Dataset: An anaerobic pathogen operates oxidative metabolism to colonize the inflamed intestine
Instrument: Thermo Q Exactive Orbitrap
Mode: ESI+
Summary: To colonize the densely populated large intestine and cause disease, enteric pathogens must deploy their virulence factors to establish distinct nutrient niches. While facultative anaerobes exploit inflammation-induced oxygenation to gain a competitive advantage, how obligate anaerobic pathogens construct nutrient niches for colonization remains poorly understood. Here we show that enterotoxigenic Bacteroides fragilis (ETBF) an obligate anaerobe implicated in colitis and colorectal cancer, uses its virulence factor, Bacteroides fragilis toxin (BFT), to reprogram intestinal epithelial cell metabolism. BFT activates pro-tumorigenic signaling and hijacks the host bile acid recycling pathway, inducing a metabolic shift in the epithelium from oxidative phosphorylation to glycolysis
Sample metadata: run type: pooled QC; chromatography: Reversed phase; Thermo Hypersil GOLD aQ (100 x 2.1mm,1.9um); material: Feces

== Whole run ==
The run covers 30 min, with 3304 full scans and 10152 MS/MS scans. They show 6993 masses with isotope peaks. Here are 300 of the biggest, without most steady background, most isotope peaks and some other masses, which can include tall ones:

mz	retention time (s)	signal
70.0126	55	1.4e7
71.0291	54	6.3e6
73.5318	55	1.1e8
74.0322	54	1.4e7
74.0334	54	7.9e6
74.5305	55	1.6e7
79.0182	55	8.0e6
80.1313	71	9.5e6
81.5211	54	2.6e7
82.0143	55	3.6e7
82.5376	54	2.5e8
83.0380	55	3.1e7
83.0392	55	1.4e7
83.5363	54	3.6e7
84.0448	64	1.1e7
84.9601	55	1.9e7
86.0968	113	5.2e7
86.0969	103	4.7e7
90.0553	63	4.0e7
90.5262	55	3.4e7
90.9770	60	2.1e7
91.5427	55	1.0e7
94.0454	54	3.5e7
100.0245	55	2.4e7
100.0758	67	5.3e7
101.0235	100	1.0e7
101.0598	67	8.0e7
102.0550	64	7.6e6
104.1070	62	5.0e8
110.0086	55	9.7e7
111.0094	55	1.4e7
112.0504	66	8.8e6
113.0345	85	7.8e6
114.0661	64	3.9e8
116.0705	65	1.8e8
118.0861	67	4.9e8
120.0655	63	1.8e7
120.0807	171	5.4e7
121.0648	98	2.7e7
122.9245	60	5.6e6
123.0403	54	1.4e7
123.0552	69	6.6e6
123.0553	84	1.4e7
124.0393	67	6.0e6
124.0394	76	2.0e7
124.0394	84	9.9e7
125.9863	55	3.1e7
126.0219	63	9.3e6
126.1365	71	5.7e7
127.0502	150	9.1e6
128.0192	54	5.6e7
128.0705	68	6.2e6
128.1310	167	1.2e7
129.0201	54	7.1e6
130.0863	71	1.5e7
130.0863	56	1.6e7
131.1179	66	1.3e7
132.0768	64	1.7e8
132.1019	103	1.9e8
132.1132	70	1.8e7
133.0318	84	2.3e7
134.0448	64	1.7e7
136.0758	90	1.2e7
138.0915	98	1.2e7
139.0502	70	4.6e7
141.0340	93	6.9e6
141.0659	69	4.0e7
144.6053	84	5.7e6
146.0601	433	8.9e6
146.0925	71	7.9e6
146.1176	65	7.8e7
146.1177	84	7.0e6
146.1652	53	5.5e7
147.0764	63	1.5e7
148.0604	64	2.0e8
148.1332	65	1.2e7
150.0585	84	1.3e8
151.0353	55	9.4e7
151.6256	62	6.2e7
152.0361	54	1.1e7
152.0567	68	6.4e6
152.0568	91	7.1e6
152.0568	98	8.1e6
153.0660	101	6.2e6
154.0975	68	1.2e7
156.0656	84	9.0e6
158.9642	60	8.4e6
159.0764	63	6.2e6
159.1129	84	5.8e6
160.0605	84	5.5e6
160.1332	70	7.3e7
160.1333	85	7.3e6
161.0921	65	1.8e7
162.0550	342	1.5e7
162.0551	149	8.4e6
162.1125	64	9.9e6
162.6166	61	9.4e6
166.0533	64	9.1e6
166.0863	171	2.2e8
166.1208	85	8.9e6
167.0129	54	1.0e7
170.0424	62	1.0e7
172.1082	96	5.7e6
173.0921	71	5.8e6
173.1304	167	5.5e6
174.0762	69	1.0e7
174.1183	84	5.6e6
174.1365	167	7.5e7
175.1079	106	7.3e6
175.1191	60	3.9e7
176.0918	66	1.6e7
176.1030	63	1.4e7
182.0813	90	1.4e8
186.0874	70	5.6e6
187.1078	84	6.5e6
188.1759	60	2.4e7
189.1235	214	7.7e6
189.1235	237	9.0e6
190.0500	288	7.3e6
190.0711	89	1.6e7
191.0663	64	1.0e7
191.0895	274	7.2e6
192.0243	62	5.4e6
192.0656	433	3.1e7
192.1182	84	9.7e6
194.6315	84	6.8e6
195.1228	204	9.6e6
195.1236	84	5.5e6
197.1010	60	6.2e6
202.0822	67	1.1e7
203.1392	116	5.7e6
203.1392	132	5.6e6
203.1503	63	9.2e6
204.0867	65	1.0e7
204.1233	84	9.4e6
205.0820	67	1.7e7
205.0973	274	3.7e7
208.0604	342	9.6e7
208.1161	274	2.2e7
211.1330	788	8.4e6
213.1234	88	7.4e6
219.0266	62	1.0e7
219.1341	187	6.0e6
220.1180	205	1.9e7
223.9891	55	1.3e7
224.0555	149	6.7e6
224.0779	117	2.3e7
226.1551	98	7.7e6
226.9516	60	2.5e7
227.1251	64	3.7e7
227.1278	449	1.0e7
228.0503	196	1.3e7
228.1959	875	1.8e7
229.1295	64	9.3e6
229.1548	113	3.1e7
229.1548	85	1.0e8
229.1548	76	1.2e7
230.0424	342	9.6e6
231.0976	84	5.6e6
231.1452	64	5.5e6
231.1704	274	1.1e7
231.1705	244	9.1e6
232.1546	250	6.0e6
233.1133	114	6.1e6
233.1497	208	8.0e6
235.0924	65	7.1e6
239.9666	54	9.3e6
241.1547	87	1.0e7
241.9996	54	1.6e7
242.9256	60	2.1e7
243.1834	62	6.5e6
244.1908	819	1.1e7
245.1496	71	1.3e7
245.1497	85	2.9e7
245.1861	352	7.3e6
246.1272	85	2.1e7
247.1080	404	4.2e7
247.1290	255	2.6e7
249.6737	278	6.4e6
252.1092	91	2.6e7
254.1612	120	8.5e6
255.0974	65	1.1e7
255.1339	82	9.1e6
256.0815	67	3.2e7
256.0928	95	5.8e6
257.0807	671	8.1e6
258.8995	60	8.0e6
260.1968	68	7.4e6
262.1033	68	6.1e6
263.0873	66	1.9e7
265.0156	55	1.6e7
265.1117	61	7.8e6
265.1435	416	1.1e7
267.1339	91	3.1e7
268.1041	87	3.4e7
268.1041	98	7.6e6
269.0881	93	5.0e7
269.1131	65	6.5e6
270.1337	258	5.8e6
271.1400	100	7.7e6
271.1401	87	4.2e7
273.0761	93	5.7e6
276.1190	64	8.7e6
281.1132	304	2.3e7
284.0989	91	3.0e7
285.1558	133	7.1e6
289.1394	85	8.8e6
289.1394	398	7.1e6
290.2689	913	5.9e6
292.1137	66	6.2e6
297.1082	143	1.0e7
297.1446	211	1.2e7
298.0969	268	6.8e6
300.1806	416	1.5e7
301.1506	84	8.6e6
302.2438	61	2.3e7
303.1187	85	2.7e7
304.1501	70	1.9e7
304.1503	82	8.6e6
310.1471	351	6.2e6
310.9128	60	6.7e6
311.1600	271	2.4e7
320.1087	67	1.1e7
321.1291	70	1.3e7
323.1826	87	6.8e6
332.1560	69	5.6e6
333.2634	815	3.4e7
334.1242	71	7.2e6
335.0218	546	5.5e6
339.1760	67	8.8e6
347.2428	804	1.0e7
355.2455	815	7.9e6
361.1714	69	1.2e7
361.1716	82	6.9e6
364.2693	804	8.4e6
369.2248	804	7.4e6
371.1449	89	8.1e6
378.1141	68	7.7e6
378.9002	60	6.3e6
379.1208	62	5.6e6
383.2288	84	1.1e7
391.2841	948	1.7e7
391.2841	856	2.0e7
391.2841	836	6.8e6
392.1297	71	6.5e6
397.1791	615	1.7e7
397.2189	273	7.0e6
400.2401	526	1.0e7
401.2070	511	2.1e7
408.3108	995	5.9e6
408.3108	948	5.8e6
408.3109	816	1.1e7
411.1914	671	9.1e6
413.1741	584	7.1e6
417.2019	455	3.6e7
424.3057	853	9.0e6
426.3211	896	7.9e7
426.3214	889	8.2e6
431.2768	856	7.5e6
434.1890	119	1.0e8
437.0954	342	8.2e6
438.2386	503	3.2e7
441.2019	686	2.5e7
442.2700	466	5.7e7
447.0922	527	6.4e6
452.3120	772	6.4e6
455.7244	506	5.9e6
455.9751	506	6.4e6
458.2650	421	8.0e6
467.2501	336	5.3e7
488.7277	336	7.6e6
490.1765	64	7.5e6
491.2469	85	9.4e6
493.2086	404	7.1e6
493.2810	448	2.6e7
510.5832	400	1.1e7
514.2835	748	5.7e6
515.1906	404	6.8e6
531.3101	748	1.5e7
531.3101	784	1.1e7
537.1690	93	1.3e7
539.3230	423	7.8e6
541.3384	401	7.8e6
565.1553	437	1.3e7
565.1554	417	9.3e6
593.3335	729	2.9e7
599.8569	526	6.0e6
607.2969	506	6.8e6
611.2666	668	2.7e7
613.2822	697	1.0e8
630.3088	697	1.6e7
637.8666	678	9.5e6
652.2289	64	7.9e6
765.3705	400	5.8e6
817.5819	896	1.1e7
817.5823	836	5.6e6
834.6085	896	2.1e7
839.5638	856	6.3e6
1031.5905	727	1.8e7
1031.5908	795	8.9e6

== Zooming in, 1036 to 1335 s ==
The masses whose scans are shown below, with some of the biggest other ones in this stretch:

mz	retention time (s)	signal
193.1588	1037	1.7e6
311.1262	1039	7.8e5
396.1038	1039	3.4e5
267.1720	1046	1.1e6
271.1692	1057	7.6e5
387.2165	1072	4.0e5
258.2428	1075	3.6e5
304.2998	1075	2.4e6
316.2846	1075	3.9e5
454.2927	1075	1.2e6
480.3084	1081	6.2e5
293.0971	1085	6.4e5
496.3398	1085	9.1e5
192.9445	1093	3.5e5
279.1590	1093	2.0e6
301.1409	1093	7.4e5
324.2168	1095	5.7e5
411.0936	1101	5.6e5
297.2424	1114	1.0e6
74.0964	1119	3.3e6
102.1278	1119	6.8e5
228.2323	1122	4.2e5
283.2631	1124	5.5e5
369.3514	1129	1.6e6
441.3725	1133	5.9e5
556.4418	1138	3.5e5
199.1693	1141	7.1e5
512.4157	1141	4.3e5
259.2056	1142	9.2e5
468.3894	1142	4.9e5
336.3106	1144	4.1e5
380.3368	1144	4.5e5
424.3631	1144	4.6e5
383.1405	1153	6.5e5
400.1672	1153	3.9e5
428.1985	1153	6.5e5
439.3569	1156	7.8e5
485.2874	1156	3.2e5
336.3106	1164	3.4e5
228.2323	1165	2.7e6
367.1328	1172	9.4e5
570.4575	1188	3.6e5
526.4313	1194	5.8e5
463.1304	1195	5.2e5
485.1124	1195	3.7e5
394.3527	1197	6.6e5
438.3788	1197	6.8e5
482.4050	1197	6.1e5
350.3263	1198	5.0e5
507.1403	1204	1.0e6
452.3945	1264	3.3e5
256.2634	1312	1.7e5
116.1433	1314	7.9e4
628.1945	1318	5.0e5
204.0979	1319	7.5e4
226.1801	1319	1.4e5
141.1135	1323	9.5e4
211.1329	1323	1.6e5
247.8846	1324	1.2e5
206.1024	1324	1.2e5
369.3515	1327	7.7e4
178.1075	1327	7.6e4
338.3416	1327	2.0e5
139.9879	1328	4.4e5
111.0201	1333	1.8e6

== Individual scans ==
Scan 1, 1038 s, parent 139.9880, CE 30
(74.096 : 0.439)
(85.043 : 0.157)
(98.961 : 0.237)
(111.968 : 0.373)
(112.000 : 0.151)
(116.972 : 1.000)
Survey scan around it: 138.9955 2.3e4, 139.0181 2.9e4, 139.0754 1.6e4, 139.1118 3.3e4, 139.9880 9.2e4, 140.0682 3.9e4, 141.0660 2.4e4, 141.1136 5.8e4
Likely inorganic or metal-containing ion. This scan alone may not settle the call.

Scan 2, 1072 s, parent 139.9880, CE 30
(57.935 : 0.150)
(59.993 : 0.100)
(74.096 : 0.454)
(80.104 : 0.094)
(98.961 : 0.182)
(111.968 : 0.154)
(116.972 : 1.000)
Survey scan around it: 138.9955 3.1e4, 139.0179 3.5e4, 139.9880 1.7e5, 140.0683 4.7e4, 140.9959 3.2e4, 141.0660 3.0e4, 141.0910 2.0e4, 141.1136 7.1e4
Likely inorganic or metal-containing ion. This scan alone may not settle the call.

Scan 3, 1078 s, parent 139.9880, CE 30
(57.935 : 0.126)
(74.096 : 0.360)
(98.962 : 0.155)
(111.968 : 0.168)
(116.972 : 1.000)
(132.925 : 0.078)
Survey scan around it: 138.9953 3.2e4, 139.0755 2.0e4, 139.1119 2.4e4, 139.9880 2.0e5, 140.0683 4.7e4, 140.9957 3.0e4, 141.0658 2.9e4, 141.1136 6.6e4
Likely inorganic or metal-containing ion. This scan alone may not settle the call.

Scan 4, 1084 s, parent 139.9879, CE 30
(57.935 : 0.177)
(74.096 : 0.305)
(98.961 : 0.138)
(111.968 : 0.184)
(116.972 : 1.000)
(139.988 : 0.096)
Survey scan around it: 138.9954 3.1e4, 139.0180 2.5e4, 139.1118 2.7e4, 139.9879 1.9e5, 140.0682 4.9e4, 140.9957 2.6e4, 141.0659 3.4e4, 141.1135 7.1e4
Likely inorganic or metal-containing ion.

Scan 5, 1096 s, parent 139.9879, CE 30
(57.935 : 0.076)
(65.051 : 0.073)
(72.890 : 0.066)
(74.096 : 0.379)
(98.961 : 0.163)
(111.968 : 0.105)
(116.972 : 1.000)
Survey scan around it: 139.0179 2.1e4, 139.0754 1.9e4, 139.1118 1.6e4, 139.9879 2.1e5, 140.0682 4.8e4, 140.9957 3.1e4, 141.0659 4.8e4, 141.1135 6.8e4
Likely inorganic or metal-containing ion. This scan alone may not settle the call.

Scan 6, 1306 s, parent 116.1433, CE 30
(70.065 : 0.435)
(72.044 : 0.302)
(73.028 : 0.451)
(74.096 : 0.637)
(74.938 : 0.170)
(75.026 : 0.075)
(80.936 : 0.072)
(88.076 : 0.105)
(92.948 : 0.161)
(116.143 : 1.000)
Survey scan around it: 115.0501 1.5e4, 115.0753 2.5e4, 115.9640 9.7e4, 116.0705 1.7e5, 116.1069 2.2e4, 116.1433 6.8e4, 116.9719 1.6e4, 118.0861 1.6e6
Tentative composition C7H18N+. The spectrum may be mixed.

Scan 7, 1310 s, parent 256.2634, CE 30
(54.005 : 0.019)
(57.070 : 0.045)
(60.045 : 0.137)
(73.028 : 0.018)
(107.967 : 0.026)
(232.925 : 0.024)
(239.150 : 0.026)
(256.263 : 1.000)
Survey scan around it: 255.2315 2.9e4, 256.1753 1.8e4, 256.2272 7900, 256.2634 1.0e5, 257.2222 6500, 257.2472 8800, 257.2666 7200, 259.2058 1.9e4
Likely N-tetradecylacetamide, CCCCCCCCCCCCCCNC(C)=O or a close isomer (C16H33NO, [M+H]+). Class: Carboxylic acids and derivatives.
Fragment ions:
- 57.070 C4H9+
- 60.045 C2H6NO+
- 256.263 precursor

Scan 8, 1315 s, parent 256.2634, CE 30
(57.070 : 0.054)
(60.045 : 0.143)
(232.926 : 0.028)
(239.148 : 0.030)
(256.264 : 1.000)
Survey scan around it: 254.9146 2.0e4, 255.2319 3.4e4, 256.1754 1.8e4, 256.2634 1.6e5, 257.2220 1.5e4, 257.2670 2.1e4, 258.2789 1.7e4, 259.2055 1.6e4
Ion C16H34NO+, likely [M+H]+ of C16H33NO; structure open.
Chance of each structure for C16H33NO [M+H]+:
- N-tetradecylacetamide, CCCCCCCCCCCCCCNC(C)=O: 48%
- N-(12-methyltridecyl)acetamide, CC(=O)NCCCCCCCCCCCC(C)C: 6%
- not listed: 46%
Fragment ions:
- 57.070 C4H9+
- 60.045 C2H6NO+
- 256.264 precursor

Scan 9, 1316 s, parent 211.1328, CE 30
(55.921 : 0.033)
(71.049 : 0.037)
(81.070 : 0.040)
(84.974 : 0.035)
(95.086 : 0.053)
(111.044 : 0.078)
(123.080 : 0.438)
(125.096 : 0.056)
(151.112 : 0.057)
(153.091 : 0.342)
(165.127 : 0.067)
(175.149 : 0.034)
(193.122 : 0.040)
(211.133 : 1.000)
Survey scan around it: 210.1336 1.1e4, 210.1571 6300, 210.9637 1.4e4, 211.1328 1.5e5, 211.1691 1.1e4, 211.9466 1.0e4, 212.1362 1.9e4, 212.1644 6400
The ion is C12H19O3+.
Fragment ions:
- 71.049 C4H7O+
- 81.070 C6H9+
- 95.086 C7H11+
- 111.044 C6H7O2+
- 123.080 C8H11O+ (C4H8O2 lost)
- 125.096 C8H13O+ (C4H6O2 lost)
- 151.112 C10H15O+ (C2H4O2 lost)
- 153.091 C9H13O2+ (C3H6O lost)
- 165.127 C11H17O+ (CH2O2 lost)
- 193.122 C12H17O2+ (H2O lost)
- 211.133 precursor

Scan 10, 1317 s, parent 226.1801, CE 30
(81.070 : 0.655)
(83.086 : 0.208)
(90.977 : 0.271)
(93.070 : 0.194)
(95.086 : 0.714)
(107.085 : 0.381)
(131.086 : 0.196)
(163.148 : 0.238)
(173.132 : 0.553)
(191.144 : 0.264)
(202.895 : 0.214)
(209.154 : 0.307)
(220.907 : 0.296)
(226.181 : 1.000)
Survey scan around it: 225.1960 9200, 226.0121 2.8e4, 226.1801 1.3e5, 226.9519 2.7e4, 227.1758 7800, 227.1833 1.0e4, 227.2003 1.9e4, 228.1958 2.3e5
The ion is C13H24NO2+.
Fragment ions:
- 81.070 C6H9+
- 83.086 C6H11+
- 93.070 C7H9+
- 95.086 C7H11+
- 107.085 C8H11+
- 131.086 C10H11+
- 163.148 C12H19+ (CH5NO2 lost)
- 173.132 C13H17+ (2 H2O + NH3 lost)
- 191.144 C13H19O+ (H2O + NH3 lost)
- 209.154 C13H21O2+ (NH3 lost)
- 226.181 precursor

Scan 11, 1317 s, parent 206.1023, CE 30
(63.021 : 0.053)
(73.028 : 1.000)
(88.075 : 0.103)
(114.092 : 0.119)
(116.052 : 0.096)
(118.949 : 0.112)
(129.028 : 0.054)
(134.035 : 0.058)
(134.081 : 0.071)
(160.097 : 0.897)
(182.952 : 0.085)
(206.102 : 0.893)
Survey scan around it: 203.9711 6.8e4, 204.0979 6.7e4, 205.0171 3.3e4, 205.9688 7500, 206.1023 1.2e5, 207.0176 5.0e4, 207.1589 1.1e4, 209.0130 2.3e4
Ion C8H16NO5+, likely [M+H]+ of C8H15NO5; structure open. Class: Carboxylic acids and derivatives.
Chance of each structure for C8H15NO5 [M+H]+:
- O=COCCN(CCO)CCOC=O (in silico): 12%
- not listed: 88%
Fragment ions:
- 73.028 C3H5O2+
- 88.075 C4H10NO+
- 114.092 C6H12NO+ (C2H4O4 lost)
- 134.081 C5H12NO3+ (C3H4O2 lost)
- 160.097 C7H14NO3+ (CH2O2 lost)
- 206.102 precursor

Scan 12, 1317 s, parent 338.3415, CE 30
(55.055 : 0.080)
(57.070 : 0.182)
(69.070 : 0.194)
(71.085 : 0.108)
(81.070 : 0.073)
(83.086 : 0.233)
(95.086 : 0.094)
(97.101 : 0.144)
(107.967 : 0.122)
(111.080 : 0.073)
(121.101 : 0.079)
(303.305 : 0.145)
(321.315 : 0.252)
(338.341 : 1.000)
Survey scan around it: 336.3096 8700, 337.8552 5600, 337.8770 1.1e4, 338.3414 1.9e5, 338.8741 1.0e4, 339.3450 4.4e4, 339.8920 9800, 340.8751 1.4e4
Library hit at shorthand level: FA 22:1 amide | C22H43NO | [M+H]+. Double-bond position and branching are not determined. Compound class: fatty acid amide.
Fragment ions:
- 55.055 C4H7+
- 57.070 C4H9+
- 69.070 C5H9+
- 71.085 C5H11+
- 81.070 C6H9+
- 83.086 C6H11+
- 95.086 C7H11+
- 97.101 C7H13+
- 121.101 C9H13+
- 303.305 C22H39+ (H2O + NH3 lost)
- 321.315 C22H41O+ (NH3 lost)
- 338.341 precursor

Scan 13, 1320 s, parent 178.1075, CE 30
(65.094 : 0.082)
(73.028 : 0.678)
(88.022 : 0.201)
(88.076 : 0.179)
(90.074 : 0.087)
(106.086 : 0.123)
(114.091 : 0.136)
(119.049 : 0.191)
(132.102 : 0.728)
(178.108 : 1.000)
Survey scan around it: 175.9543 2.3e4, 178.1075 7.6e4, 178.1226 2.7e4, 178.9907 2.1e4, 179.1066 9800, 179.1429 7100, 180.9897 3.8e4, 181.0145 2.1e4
The ion is C7H16NO4+. Class: Carboxylic acids and derivatives.
Chance of each structure for C7H15NO4 [M+H]+:
- 2-[bis(2-hydroxyethyl)amino]ethyl formate, O=COCCN(CCO)CCO: 31%
- not listed: 69%
Fragment ions:
- 73.028 C3H5O2+
- 88.076 C4H10NO+ (C3H6O3 lost)
- 106.086 C4H12NO2+ (C3H4O2 lost)
- 114.091 C6H12NO+ (CH2O2 + H2O lost)
- 132.102 C6H14NO2+ (CH2O2 lost)
- 178.108 precursor

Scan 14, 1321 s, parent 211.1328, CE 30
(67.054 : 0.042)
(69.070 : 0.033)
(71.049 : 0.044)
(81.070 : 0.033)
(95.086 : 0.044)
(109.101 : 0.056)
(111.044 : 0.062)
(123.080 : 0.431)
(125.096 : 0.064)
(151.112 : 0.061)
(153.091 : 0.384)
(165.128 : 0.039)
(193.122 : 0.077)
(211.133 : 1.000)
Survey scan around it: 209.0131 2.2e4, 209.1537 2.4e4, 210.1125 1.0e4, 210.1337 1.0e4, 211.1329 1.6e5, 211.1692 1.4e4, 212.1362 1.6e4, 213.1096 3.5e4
The ion is C12H19O3+.
Fragment ions:
- 67.054 C5H7+
- 69.070 C5H9+
- 71.049 C4H7O+
- 81.070 C6H9+
- 95.086 C7H11+
- 109.101 C8H13+
- 111.044 C6H7O2+
- 123.080 C8H11O+ (C4H8O2 lost)
- 125.096 C8H13O+ (C4H6O2 lost)
- 151.112 C10H15O+ (C2H4O2 lost)
- 153.091 C9H13O2+ (C3H6O lost)
- 165.128 C11H17O+ (CH2O2 lost)
- 193.122 C12H17O2+ (H2O lost)
- 211.133 precursor

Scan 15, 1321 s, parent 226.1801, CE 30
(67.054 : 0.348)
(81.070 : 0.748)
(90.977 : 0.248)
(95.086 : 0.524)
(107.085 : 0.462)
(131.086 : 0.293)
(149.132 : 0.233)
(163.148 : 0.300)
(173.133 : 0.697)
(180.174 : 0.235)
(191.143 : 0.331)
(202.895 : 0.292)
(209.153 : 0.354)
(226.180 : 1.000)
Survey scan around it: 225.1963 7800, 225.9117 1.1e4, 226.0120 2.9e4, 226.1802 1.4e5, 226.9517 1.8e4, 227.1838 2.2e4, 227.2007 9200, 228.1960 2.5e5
The ion is C13H24NO2+.
Fragment ions:
- 67.054 C5H7+
- 81.070 C6H9+
- 95.086 C7H11+
- 107.085 C8H11+
- 131.086 C10H11+
- 149.132 C11H17+ (C2H7NO2 lost)
- 163.148 C12H19+ (CH5NO2 lost)
- 173.133 C13H17+ (2 H2O + NH3 lost)
- 180.174 C12H22N+ (CH2O2 lost)
- 191.143 C13H19O+ (H2O + NH3 lost)
- 226.180 precursor

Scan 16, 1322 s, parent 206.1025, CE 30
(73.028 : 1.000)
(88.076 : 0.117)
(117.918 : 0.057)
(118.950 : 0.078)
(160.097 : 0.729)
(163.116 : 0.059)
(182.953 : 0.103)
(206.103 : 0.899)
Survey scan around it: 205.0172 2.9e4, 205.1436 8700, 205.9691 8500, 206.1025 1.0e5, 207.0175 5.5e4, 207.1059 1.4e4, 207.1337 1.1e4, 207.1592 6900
Ion C8H16NO5+, likely [M+H]+ of C8H15NO5; structure open. Class: Carboxylic acids and derivatives.
Chance of each structure for C8H15NO5 [M+H]+:
- O=COCCN(CCO)CCOC=O (in silico): 12%
- not listed: 88%
Fragment ions:
- 73.028 C3H5O2+
- 88.076 C4H10NO+
- 160.097 C7H14NO3+ (CH2O2 lost)
- 206.103 precursor

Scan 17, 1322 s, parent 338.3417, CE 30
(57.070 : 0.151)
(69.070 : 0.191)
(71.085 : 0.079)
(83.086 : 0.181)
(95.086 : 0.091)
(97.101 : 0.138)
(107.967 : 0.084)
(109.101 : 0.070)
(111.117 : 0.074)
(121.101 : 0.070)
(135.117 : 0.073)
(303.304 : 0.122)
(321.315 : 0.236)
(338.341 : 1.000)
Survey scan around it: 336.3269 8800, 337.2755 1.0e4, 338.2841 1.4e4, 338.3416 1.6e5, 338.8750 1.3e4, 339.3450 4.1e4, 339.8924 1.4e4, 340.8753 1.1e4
C22H43NO, [M+H]+: FA 22:1 amide or an isomer (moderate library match). The chain is known only by its carbons and double bonds. Class: fatty acid amide.
Fragment ions:
- 57.070 C4H9+
- 69.070 C5H9+
- 71.085 C5H11+
- 83.086 C6H11+
- 95.086 C7H11+
- 97.101 C7H13+
- 109.101 C8H13+
- 111.117 C8H15+
- 121.101 C9H13+
- 135.117 C10H15+
- 321.315 C22H41O+ (NH3 lost)
- 338.341 precursor

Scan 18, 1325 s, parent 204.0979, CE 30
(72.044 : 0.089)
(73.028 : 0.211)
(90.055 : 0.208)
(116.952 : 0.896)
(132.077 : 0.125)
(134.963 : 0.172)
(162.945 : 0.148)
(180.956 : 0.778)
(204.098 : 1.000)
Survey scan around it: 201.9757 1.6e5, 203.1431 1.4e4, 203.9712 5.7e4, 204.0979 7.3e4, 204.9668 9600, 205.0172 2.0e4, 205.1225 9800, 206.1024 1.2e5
Tentative composition C7H14N3O4+. This spectrum alone may not be enough to confirm it. Much of the strong signal is not assigned to this ion.

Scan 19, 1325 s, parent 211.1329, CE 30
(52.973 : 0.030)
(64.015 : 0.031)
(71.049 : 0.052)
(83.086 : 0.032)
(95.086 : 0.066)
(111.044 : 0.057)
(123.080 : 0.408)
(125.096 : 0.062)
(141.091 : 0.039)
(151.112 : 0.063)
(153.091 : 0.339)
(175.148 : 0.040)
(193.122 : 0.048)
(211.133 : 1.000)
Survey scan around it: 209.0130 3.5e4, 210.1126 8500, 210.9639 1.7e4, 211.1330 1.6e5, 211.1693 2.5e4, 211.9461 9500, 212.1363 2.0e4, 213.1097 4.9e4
The ion is C12H19O3+.
Fragment ions:
- 71.049 C4H7O+
- 83.086 C6H11+
- 95.086 C7H11+
- 111.044 C6H7O2+
- 123.080 C8H11O+ (C4H8O2 lost)
- 125.096 C8H13O+ (C4H6O2 lost)
- 141.091 C8H13O2+ (C4H6O lost)
- 151.112 C10H15O+ (C2H4O2 lost)
- 153.091 C9H13O2+ (C3H6O lost)
- 193.122 C12H17O2+ (H2O lost)
- 211.133 precursor

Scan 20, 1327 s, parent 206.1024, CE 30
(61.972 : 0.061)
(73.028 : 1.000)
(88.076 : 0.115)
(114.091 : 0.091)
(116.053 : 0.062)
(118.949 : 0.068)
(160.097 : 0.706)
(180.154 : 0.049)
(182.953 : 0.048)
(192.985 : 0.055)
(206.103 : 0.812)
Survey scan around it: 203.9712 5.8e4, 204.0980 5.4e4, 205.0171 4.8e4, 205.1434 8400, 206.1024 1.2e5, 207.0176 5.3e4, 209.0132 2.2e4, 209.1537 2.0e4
Ion C8H16NO5+, likely [M+H]+ of C8H15NO5; structure open. Class: Carboxylic acids and derivatives.
Chance of each structure for C8H15NO5 [M+H]+:
- O=COCCN(CCO)CCOC=O (in silico): 12%
- not listed: 88%
Fragment ions:
- 73.028 C3H5O2+
- 88.076 C4H10NO+
- 114.091 C6H12NO+ (C2H4O4 lost)
- 160.097 C7H14NO3+ (CH2O2 lost)
- 206.103 precursor

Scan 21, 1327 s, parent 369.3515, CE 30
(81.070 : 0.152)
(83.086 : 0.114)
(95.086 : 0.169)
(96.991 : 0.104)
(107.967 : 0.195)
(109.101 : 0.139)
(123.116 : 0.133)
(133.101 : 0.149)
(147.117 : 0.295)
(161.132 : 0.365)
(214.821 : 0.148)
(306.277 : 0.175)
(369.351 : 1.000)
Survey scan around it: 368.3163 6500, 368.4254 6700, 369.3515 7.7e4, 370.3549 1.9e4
The ion is C27H45+.
Fragment ions:
- 81.070 C6H9+
- 83.086 C6H11+
- 95.086 C7H11+
- 109.101 C8H13+
- 123.116 C9H15+
- 133.101 C10H13+
- 147.117 C11H15+
- 161.132 C12H17+
- 369.351 precursor

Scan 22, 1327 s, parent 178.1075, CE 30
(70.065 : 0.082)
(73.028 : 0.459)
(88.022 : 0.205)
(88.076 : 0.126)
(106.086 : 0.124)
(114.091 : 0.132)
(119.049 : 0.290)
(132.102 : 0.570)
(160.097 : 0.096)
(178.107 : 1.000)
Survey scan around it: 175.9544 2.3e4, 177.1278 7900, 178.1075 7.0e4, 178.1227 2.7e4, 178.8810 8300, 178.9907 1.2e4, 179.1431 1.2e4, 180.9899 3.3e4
The ion is C7H16NO4+. Class: Carboxylic acids and derivatives.
Chance of each structure for C7H15NO4 [M+H]+:
- 2-[bis(2-hydroxyethyl)amino]ethyl formate, O=COCCN(CCO)CCO: 31%
- not listed: 69%
Fragment ions:
- 70.065 C4H8N+
- 73.028 C3H5O2+
- 88.076 C4H10NO+ (C3H6O3 lost)
- 106.086 C4H12NO2+ (C3H4O2 lost)
- 114.091 C6H12NO+ (CH2O2 + H2O lost)
- 132.102 C6H14NO2+ (CH2O2 lost)
- 160.097 C7H14NO3+ (H2O lost)
- 178.107 precursor

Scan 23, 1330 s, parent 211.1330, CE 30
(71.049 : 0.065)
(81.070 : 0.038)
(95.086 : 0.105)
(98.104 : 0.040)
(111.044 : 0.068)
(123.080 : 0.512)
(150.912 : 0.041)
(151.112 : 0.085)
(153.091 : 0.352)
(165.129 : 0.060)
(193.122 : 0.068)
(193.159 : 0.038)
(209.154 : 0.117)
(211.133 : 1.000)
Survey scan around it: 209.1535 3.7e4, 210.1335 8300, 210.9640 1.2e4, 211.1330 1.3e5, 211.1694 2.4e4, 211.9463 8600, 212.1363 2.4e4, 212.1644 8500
The ion is C12H19O3+.
Fragment ions:
- 71.049 C4H7O+
- 81.070 C6H9+
- 95.086 C7H11+
- 111.044 C6H7O2+
- 123.080 C8H11O+ (C4H8O2 lost)
- 151.112 C10H15O+ (C2H4O2 lost)
- 153.091 C9H13O2+ (C3H6O lost)
- 193.122 C12H17O2+ (H2O lost)
- 211.133 precursor

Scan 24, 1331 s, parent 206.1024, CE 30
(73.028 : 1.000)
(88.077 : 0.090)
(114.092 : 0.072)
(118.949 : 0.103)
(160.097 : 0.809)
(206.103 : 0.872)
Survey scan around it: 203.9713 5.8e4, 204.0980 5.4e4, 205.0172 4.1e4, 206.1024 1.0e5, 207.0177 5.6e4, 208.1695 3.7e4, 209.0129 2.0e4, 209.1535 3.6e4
Ion C8H16NO5+, likely [M+H]+ of C8H15NO5; structure open. Class: Carboxylic acids and derivatives.
Chance of each structure for C8H15NO5 [M+H]+:
- O=COCCN(CCO)CCOC=O (in silico): 12%
- not listed: 88%
Fragment ions:
- 73.028 C3H5O2+
- 88.077 C4H10NO+
- 114.092 C6H12NO+ (C2H4O4 lost)
- 160.097 C7H14NO3+ (CH2O2 lost)
- 206.103 precursor

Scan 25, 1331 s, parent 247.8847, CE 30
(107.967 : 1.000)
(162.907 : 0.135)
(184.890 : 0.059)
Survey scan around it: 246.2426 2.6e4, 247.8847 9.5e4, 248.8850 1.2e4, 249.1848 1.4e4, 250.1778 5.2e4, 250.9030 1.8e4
Likely inorganic or metal-containing ion. This scan alone may not settle the call.

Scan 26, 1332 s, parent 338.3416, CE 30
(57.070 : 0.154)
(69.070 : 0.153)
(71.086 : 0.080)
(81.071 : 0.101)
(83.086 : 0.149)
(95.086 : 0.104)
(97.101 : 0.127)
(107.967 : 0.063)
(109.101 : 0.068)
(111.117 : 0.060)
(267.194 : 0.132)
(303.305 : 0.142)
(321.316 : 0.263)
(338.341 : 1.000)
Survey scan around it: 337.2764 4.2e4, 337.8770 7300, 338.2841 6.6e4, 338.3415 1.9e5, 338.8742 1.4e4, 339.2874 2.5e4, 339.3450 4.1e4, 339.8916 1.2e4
Level 3: C22H43NO | [M+H]+ | FA 22:1 amide or isomer. Double-bond position and branching are not determined. Class: fatty acid amide.
Fragment ions:
- 57.070 C4H9+
- 69.070 C5H9+
- 71.086 C5H11+
- 81.071 C6H9+
- 83.086 C6H11+
- 95.086 C7H11+
- 97.101 C7H13+
- 109.101 C8H13+
- 111.117 C8H15+
- 303.305 C22H39+ (H2O + NH3 lost)
- 321.316 C22H41O+ (NH3 lost)
- 338.341 precursor

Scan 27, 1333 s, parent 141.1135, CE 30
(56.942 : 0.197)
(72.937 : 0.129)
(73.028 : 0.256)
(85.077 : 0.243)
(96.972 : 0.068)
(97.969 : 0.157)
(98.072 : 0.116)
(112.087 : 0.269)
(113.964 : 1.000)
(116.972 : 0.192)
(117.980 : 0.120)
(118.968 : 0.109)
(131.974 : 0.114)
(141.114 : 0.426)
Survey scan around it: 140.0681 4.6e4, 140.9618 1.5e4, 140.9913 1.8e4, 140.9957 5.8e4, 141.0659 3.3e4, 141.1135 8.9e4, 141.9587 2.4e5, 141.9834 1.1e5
The ion is C6H13N4+. Much of the strong signal is not assigned to this ion. The spectrum may be mixed.

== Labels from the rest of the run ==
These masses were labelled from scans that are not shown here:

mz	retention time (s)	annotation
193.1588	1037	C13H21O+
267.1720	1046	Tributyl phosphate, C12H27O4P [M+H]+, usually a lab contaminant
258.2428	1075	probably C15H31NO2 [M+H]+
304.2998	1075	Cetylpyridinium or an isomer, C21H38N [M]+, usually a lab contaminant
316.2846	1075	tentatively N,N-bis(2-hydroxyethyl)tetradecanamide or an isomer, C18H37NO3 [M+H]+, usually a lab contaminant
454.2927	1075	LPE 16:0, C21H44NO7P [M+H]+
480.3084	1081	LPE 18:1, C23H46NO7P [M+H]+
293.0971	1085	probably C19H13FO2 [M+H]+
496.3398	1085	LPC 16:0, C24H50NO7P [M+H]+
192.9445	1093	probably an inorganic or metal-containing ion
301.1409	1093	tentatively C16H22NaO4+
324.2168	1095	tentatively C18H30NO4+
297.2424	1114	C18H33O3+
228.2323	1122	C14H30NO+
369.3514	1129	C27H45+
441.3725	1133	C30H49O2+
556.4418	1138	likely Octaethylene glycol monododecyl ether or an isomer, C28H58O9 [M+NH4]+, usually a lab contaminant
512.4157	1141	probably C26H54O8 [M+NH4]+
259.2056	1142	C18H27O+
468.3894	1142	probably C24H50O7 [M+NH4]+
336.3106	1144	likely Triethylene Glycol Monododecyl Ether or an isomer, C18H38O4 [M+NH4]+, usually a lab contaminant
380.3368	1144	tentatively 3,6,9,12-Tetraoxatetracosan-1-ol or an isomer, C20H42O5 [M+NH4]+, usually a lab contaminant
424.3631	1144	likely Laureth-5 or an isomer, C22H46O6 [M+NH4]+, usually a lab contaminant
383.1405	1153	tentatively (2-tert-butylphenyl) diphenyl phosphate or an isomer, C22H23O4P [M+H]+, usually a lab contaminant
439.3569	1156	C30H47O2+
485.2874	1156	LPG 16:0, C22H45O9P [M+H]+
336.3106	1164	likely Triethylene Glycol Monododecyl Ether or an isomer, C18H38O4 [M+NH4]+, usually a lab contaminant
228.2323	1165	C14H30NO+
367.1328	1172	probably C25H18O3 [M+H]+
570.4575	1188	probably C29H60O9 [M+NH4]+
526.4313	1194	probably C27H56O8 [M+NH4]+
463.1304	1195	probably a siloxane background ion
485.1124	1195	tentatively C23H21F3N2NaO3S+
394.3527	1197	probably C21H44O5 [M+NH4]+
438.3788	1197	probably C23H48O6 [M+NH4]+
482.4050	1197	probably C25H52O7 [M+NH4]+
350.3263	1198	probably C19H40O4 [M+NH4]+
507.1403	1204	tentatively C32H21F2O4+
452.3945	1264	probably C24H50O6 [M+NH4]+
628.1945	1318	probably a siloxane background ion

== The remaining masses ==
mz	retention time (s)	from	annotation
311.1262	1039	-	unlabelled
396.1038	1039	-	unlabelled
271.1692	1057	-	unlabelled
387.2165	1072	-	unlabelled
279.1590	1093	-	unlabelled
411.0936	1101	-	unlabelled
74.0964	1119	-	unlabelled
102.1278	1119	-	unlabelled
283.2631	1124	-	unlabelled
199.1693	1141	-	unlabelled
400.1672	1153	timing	probably [M+NH4]+ of the molecule that gives 383.1405 (tentatively (2-tert-butylphenyl) diphenyl phosphate or an isomer), usually a lab contaminant
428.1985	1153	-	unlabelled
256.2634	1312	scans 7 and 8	likely N-tetradecylacetamide or an isomer, C16H33NO [M+H]+, usually a lab contaminant
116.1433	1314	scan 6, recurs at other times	tentatively C7H18N+ (the spectrum may be mixed) (perhaps background, or a peak's tail)
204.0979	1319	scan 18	tentatively C7H14N3O4+ (the spectrum may be mixed)
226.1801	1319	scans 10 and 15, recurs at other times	C13H24NO2+ (perhaps background, or a peak's tail)
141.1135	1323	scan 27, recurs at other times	probably C6H13N4+ (the spectrum may be mixed) (perhaps background, or a peak's tail)
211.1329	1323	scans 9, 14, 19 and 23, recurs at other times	C12H19O3+ (perhaps background, or a peak's tail)
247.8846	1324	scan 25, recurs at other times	probably an inorganic or metal-containing ion (perhaps background, or a peak's tail)
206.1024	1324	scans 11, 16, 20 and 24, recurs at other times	probably C8H15NO5 [M+H]+ (perhaps background, or a peak's tail)
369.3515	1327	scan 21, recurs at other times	C27H45+ (perhaps background, or a peak's tail)
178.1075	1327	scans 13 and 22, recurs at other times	C7H16NO4+ (perhaps background, or a peak's tail)
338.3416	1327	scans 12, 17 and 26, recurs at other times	putatively FA 22:1 amide, C22H43NO [M+H]+, usually a lab contaminant (perhaps background, or a peak's tail)
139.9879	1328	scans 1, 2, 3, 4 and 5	probably an inorganic or metal-containing ion
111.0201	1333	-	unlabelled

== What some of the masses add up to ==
- At 1153 s, 2 masses probably come from one molecule, tentatively (2-tert-butylphenyl) diphenyl phosphate or an isomer (C22H23O4P), usually a lab contaminant: 383.1405 [M+H]+ and 400.1672 [M+NH4]+.